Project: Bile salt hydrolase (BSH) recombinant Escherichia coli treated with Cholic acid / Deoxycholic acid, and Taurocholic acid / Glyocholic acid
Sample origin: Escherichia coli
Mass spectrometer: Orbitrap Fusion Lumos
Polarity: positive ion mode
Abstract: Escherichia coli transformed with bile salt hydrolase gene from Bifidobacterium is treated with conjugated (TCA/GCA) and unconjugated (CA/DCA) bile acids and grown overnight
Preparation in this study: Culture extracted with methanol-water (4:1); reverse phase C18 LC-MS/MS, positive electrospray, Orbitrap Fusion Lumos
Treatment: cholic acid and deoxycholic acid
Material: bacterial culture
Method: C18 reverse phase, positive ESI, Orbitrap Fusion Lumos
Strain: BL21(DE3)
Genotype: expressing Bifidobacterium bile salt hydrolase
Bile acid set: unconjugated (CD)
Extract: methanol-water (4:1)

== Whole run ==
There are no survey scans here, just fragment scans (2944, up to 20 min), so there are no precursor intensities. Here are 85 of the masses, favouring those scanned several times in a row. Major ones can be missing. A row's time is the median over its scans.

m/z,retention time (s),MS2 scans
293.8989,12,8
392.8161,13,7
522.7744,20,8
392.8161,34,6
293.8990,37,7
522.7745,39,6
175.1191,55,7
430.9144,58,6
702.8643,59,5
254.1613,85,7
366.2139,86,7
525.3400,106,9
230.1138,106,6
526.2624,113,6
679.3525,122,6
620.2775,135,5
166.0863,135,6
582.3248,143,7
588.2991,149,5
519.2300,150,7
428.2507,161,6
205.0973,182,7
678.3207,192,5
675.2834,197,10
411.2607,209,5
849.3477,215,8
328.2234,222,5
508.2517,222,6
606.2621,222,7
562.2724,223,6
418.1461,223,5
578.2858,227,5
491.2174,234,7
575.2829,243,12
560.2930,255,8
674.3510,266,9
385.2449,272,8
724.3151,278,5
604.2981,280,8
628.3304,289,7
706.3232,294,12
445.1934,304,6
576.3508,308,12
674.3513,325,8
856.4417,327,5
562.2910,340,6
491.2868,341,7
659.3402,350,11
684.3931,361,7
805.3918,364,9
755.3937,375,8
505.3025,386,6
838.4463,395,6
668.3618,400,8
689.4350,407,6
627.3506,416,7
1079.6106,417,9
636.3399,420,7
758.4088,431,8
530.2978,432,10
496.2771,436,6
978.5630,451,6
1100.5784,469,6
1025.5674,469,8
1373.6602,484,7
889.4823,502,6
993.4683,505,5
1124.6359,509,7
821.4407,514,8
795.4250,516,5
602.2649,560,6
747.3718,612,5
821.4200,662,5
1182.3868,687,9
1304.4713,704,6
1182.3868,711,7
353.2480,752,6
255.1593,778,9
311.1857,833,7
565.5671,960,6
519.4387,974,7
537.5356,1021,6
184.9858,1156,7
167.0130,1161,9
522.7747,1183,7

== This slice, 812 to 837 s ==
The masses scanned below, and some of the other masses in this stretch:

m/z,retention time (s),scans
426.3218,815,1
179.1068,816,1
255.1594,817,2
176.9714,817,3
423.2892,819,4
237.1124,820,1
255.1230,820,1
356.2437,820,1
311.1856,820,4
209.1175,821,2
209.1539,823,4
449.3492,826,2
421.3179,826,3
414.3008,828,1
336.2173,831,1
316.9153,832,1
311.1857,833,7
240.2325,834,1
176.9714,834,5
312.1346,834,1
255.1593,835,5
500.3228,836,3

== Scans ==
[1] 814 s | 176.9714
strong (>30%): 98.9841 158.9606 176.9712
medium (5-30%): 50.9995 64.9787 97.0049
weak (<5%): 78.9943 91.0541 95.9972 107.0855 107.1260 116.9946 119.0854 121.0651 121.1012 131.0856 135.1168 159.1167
[M+H]+ of CH6O6P2; best candidate, uncertain: Medronic acid, O=P(O)(O)CP(=O)(O)O. Likely class: Organic phosphonic acids and derivatives.
Assigned peaks: 176.9712 precursor; 158.9606 CH5O5P2+ loss of H2O; 97.0049 CH6O3P+ loss of HPO3
Ranked candidates for CH6O6P2 [M+H]+: 0.64 Medronic acid, O=P(O)(O)CP(=O)(O)O; 0.36 not listed

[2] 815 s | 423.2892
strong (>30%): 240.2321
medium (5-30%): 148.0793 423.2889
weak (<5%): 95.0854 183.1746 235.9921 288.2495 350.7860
Likely CCCCCCCCCCCC(=O)NCCC[N+](C)(C)CC(O)CS(=O)(=O)[O-] or a close isomer (C20H42N2O5S, [M+H]+). Likely class: Fatty Acyls.
Assigned peaks: 423.2889 precursor; 240.2321 C15H30NO+

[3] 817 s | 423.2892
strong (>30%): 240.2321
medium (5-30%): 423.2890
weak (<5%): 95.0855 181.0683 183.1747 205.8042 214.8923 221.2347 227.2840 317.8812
Likely CCCCCCCCCCCC(=O)NCCC[N+](C)(C)CC(O)CS(=O)(=O)[O-] or a close isomer (C20H42N2O5S, [M+H]+). Likely class: Fatty Acyls.
Assigned peaks: 423.2890 precursor; 240.2321 C15H30NO+

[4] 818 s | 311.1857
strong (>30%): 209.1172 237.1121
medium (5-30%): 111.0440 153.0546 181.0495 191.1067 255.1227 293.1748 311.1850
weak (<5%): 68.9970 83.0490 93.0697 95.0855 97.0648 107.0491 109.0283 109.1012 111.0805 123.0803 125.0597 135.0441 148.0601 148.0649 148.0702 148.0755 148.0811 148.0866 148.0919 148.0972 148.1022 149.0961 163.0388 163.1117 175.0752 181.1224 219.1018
Ion formula probably C17H27O5+.
Assigned peaks: 311.1850 precursor; 293.1748 C17H25O4+ loss of H2O; 255.1227 C13H19O5+ loss of C4H8; 237.1121 C13H17O4+ loss of C4H10O; 209.1172 C12H17O3+; 191.1067 C12H15O2+; 181.0495 C9H9O4+; 153.0546 C8H9O3+; 111.0440 C6H7O2+

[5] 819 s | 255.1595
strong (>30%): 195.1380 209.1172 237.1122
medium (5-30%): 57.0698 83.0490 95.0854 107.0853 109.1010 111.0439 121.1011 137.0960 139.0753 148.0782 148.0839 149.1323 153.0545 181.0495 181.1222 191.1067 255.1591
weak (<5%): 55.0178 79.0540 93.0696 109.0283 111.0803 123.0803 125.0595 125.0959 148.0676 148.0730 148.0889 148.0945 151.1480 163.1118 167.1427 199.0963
Ion C14H23O4+, likely [M+H]+ of C14H22O4; structure open.
Assigned peaks: 255.1591 precursor; 209.1172 C12H17O3+ loss of C2H6O; 195.1380 C12H19O2+ loss of C2H4O2; 191.1067 C12H15O2+; 181.1222 C11H17O2+ loss of C3H6O2; 153.0545 C8H9O3+; 151.1480 C11H19+; 149.1323 C11H17+; 139.0753 C8H11O2+; 137.0960 C9H13O+; 123.0803 C8H11O+; 121.1011 C9H13+; 111.0439 C6H7O2+; 109.1010 C8H13+; 109.0283 C6H5O2+; 107.0853 C8H11+; 95.0854 C7H11+; 93.0696 C7H9+; 83.0490 C5H7O+; 57.0698 C4H9+

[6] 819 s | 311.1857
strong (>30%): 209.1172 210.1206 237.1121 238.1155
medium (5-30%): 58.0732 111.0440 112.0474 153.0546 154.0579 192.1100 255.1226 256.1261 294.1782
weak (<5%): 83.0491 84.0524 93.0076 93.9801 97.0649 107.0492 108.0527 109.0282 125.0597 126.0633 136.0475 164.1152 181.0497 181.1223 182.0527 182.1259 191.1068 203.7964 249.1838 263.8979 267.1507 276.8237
Ion formula probably C17H27O5+. This scan alone may not settle the call. Much of the strong signal is not assigned to this ion.

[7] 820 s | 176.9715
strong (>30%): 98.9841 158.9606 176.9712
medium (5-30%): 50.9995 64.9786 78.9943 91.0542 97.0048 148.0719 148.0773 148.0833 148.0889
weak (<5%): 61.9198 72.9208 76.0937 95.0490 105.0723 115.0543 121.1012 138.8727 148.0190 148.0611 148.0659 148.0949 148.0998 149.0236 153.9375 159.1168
[M+H]+ of CH6O6P2; best candidate, uncertain: Medronic acid, O=P(O)(O)CP(=O)(O)O. The call may need more than this one scan.
Assigned peaks: 176.9712 precursor; 158.9606 CH5O5P2+ loss of H2O; 97.0048 CH6O3P+ loss of HPO3
Ranked candidates for CH6O6P2 [M+H]+: 0.55 Medronic acid, O=P(O)(O)CP(=O)(O)O; 0.45 not listed

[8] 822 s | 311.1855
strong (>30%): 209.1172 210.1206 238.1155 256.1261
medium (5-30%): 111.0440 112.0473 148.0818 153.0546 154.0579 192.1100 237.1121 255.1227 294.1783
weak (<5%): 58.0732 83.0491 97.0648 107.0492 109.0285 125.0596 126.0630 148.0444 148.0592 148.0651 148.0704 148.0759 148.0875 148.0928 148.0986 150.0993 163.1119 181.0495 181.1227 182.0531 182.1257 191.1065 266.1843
Ion formula probably C17H27O5+. This scan alone may not settle the call. Much of the strong signal is not assigned to this ion.

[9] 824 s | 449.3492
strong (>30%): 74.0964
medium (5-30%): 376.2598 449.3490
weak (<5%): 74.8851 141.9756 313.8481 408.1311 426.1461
Ranked ion formulas (unconfirmed): C25H45N4O3+ 0.51. The first would be C25H44N4O3 as [M+H]+. Assuming C25H45N4O3+: fragment formulas: 376.2598 C21H34N3O3+, 74.0964 C4H12N+.

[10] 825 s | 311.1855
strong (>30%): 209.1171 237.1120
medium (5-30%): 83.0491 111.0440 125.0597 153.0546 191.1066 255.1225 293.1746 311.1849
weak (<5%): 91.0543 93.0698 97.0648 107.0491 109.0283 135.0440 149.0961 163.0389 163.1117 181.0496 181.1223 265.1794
Ion C17H27O5+, likely [M+H]+ of C17H26O5; structure open.
Assigned peaks: 311.1849 precursor; 293.1746 C17H25O4+ loss of H2O; 255.1225 C13H19O5+ loss of C4H8; 237.1120 C13H17O4+ loss of C4H10O; 209.1171 C12H17O3+; 191.1066 C12H15O2+; 181.1223 C11H17O2+; 181.0496 C9H9O4+; 153.0546 C8H9O3+; 125.0597 C7H9O2+; 111.0440 C6H7O2+; 109.0283 C6H5O2+; 83.0491 C5H7O+

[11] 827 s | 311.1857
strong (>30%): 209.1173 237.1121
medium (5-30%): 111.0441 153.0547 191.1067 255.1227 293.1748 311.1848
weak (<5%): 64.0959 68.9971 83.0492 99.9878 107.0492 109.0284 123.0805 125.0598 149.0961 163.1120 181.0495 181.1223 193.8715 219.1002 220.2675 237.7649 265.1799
Ion C17H27O5+, likely [M+H]+ of C17H26O5; structure open.
Assigned peaks: 311.1848 precursor; 293.1748 C17H25O4+ loss of H2O; 265.1799 C16H25O3+ loss of CH2O2; 255.1227 C13H19O5+ loss of C4H8; 237.1121 C13H17O4+ loss of C4H10O; 209.1173 C12H17O3+; 191.1067 C12H15O2+; 181.1223 C11H17O2+; 181.0495 C9H9O4+; 153.0547 C8H9O3+; 111.0441 C6H7O2+; 83.0492 C5H7O+

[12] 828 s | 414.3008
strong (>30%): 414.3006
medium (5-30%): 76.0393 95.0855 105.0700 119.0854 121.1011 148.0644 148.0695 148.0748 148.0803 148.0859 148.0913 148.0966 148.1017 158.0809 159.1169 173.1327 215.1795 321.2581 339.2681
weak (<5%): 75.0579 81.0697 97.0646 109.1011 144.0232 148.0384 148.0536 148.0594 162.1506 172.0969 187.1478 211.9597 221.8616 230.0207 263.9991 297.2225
The ion is C26H40NO3+. Likely class: Steroids and steroid derivatives. This scan alone may not settle the call.
Assigned peaks: 414.3006 precursor; 339.2681 C24H35O+ loss of C2H5NO2; 321.2581 C24H33+ loss of C2H7NO3; 215.1795 C16H23+; 187.1478 C14H19+; 173.1327 C13H17+; 172.0969 C8H14NO3+; 159.1169 C12H15+; 158.0809 C7H12NO3+; 148.0384 C8H6NO2+; 121.1011 C9H13+; 119.0854 C9H11+; 109.1011 C8H13+; 105.0700 C8H9+; 97.0646 C6H9O+; 95.0855 C7H11+; 81.0697 C6H9+; 76.0393 C2H6NO2+

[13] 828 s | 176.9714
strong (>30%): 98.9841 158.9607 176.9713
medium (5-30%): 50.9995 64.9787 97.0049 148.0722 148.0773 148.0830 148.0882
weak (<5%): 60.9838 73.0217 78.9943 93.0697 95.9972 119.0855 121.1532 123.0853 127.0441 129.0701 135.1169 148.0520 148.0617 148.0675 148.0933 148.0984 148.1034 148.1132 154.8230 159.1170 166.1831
[M+H]+ of CH6O6P2; best candidate, uncertain: Medronic acid, O=P(O)(O)CP(=O)(O)O.
Assigned peaks: 176.9713 precursor; 158.9607 CH5O5P2+ loss of H2O; 97.0049 CH6O3P+ loss of HPO3
Ranked candidates for CH6O6P2 [M+H]+: 0.61 Medronic acid, O=P(O)(O)CP(=O)(O)O; 0.39 not listed

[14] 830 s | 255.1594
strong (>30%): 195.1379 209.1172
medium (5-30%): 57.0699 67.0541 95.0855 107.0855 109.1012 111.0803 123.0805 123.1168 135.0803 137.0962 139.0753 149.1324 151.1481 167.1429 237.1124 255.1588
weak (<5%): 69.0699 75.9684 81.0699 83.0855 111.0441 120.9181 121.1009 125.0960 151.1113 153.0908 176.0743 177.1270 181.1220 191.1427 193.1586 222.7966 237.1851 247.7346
Ion C14H23O4+, likely [M+H]+ of C14H22O4; structure open.
Assigned peaks: 255.1588 precursor; 209.1172 C12H17O3+ loss of C2H6O; 195.1379 C12H19O2+ loss of C2H4O2; 193.1586 C13H21O+ loss of CH2O3; 191.1427 C13H19O+ loss of CH2O2 + H2O; 177.1270 C12H17O+ loss of C2H6O3; 167.1429 C11H19O+ loss of C3H4O3; 151.1481 C11H19+; 149.1324 C11H17+; 139.0753 C8H11O2+; 137.0962 C9H13O+; 135.0803 C9H11O+; 125.0960 C8H13O+; 123.1168 C9H15+; 123.0805 C8H11O+; 111.0803 C7H11O+; 111.0441 C6H7O2+; 109.1012 C8H13+; 107.0855 C8H11+; 95.0855 C7H11+; 81.0699 C6H9+; 67.0541 C5H7+; 57.0699 C4H9+

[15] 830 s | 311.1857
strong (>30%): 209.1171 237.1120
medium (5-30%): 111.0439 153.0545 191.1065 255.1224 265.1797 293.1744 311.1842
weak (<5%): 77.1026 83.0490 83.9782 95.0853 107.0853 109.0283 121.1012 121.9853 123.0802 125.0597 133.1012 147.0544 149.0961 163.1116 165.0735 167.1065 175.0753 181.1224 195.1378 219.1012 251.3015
Ion C17H27O5+, likely [M+H]+ of C17H26O5; structure open.
Assigned peaks: 311.1842 precursor; 293.1744 C17H25O4+ loss of H2O; 265.1797 C16H25O3+ loss of CH2O2; 255.1224 C13H19O5+ loss of C4H8; 237.1120 C13H17O4+ loss of C4H10O; 209.1171 C12H17O3+; 191.1065 C12H15O2+; 181.1224 C11H17O2+; 153.0545 C8H9O3+; 111.0439 C6H7O2+

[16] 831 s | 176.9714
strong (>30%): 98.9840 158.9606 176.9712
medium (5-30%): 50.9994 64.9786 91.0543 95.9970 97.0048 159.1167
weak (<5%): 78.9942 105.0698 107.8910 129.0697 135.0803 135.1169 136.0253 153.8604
[M+H]+ of CH6O6P2; best candidate, uncertain: Medronic acid, O=P(O)(O)CP(=O)(O)O. Likely class: Organic phosphonic acids and derivatives.
Assigned peaks: 176.9712 precursor; 158.9606 CH5O5P2+ loss of H2O; 97.0048 CH6O3P+ loss of HPO3
Ranked candidates for CH6O6P2 [M+H]+: 0.64 Medronic acid, O=P(O)(O)CP(=O)(O)O; 0.36 not listed

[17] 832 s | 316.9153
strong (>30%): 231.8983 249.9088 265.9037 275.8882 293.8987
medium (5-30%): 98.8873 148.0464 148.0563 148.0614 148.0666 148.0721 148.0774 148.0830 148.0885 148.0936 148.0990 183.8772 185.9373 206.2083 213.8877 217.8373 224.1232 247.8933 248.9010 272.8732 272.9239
Likely inorganic or metal-containing ion.

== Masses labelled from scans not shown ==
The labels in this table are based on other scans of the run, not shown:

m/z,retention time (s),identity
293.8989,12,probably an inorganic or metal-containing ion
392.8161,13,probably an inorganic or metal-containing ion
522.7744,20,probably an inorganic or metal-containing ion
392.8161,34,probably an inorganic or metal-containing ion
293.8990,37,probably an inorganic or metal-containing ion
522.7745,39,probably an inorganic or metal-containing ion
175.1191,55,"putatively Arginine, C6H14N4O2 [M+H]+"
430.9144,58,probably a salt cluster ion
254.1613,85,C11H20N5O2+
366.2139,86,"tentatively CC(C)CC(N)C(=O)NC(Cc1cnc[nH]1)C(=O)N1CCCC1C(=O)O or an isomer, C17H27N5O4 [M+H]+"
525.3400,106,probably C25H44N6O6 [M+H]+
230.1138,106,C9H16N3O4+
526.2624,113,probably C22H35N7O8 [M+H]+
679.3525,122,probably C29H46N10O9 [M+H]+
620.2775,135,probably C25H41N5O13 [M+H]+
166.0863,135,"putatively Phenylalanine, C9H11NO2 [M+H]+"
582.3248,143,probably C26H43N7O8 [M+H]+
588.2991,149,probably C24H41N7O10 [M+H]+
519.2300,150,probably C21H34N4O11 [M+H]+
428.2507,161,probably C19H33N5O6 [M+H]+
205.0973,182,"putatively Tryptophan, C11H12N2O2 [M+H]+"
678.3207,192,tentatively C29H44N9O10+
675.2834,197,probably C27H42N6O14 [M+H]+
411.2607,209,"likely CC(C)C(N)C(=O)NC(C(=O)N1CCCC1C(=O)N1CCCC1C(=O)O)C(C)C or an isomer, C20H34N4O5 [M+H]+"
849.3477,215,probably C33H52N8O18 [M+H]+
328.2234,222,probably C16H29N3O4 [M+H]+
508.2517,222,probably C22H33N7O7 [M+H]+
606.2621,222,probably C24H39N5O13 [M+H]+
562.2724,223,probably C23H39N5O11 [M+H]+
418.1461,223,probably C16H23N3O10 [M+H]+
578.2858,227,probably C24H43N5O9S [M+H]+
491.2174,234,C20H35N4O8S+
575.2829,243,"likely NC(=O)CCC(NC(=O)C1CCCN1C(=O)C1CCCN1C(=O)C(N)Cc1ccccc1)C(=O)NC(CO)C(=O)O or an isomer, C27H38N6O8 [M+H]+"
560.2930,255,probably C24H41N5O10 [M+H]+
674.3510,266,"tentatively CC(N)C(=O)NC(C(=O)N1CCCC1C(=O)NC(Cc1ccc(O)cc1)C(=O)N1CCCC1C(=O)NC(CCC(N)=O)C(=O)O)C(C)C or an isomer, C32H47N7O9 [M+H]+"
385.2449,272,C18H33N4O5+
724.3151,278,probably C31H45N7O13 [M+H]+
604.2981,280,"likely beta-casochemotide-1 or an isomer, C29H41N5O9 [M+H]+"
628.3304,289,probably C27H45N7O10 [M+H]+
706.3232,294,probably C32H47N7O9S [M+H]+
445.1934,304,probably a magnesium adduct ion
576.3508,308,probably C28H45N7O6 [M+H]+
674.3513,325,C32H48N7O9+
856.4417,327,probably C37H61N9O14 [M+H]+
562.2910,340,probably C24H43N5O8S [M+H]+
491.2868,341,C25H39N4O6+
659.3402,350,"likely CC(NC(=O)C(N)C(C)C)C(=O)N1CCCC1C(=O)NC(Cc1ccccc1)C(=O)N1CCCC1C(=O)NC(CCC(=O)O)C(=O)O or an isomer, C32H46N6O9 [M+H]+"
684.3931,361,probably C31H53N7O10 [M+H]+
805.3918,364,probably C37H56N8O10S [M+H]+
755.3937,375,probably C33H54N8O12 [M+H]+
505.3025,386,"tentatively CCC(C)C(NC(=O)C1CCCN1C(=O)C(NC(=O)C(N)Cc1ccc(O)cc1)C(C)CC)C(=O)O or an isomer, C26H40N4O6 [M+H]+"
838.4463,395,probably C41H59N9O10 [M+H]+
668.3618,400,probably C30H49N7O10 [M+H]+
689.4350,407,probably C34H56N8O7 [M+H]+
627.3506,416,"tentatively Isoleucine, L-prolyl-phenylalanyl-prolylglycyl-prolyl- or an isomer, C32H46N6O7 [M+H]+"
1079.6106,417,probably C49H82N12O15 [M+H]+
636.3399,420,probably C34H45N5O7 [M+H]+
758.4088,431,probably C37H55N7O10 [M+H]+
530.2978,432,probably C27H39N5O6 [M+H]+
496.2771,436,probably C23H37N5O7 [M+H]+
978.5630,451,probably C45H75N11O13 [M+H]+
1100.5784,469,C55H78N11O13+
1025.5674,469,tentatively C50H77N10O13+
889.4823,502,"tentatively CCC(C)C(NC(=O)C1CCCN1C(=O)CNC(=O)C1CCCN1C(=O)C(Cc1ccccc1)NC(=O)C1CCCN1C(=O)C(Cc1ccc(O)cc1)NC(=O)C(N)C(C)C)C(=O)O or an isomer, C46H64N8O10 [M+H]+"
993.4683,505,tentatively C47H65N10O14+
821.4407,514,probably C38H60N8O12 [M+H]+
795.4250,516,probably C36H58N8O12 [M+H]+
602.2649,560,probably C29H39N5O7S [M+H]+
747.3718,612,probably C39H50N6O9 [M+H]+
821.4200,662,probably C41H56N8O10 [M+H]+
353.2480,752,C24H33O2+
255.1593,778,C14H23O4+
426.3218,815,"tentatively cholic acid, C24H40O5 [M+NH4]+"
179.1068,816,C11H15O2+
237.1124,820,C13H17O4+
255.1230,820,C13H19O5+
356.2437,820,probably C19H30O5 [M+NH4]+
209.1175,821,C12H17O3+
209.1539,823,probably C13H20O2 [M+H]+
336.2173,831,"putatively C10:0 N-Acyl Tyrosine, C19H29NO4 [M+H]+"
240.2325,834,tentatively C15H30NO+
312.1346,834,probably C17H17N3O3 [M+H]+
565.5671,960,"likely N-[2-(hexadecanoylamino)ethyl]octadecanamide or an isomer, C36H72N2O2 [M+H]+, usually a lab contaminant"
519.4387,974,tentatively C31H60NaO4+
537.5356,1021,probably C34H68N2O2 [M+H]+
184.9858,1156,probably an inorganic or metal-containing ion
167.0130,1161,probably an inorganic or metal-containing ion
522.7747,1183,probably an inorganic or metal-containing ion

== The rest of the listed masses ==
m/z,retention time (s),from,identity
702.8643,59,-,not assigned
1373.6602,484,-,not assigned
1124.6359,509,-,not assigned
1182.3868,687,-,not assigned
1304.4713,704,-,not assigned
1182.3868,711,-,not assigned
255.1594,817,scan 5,probably C14H22O4 [M+H]+
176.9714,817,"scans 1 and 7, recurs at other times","tentatively Medronic acid, CH6O6P2 [M+H]+ (perhaps background, or a peak's tail)"
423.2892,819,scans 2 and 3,"likely CCCCCCCCCCCC(=O)NCCC[N+](C)(C)CC(O)CS(=O)(=O)[O-] or an isomer, C20H42N2O5S [M+H]+, usually a lab contaminant"
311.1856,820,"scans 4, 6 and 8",tentatively C17H27O5+
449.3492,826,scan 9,not assigned
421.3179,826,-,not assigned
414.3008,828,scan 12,probably C26H40NO3+
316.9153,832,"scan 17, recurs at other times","probably an inorganic or metal-containing ion (perhaps background, or a peak's tail)"
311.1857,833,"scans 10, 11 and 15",probably C17H26O5 [M+H]+
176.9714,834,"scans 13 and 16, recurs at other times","tentatively Medronic acid, CH6O6P2 [M+H]+ (perhaps background, or a peak's tail)"
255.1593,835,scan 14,probably C14H22O4 [M+H]+
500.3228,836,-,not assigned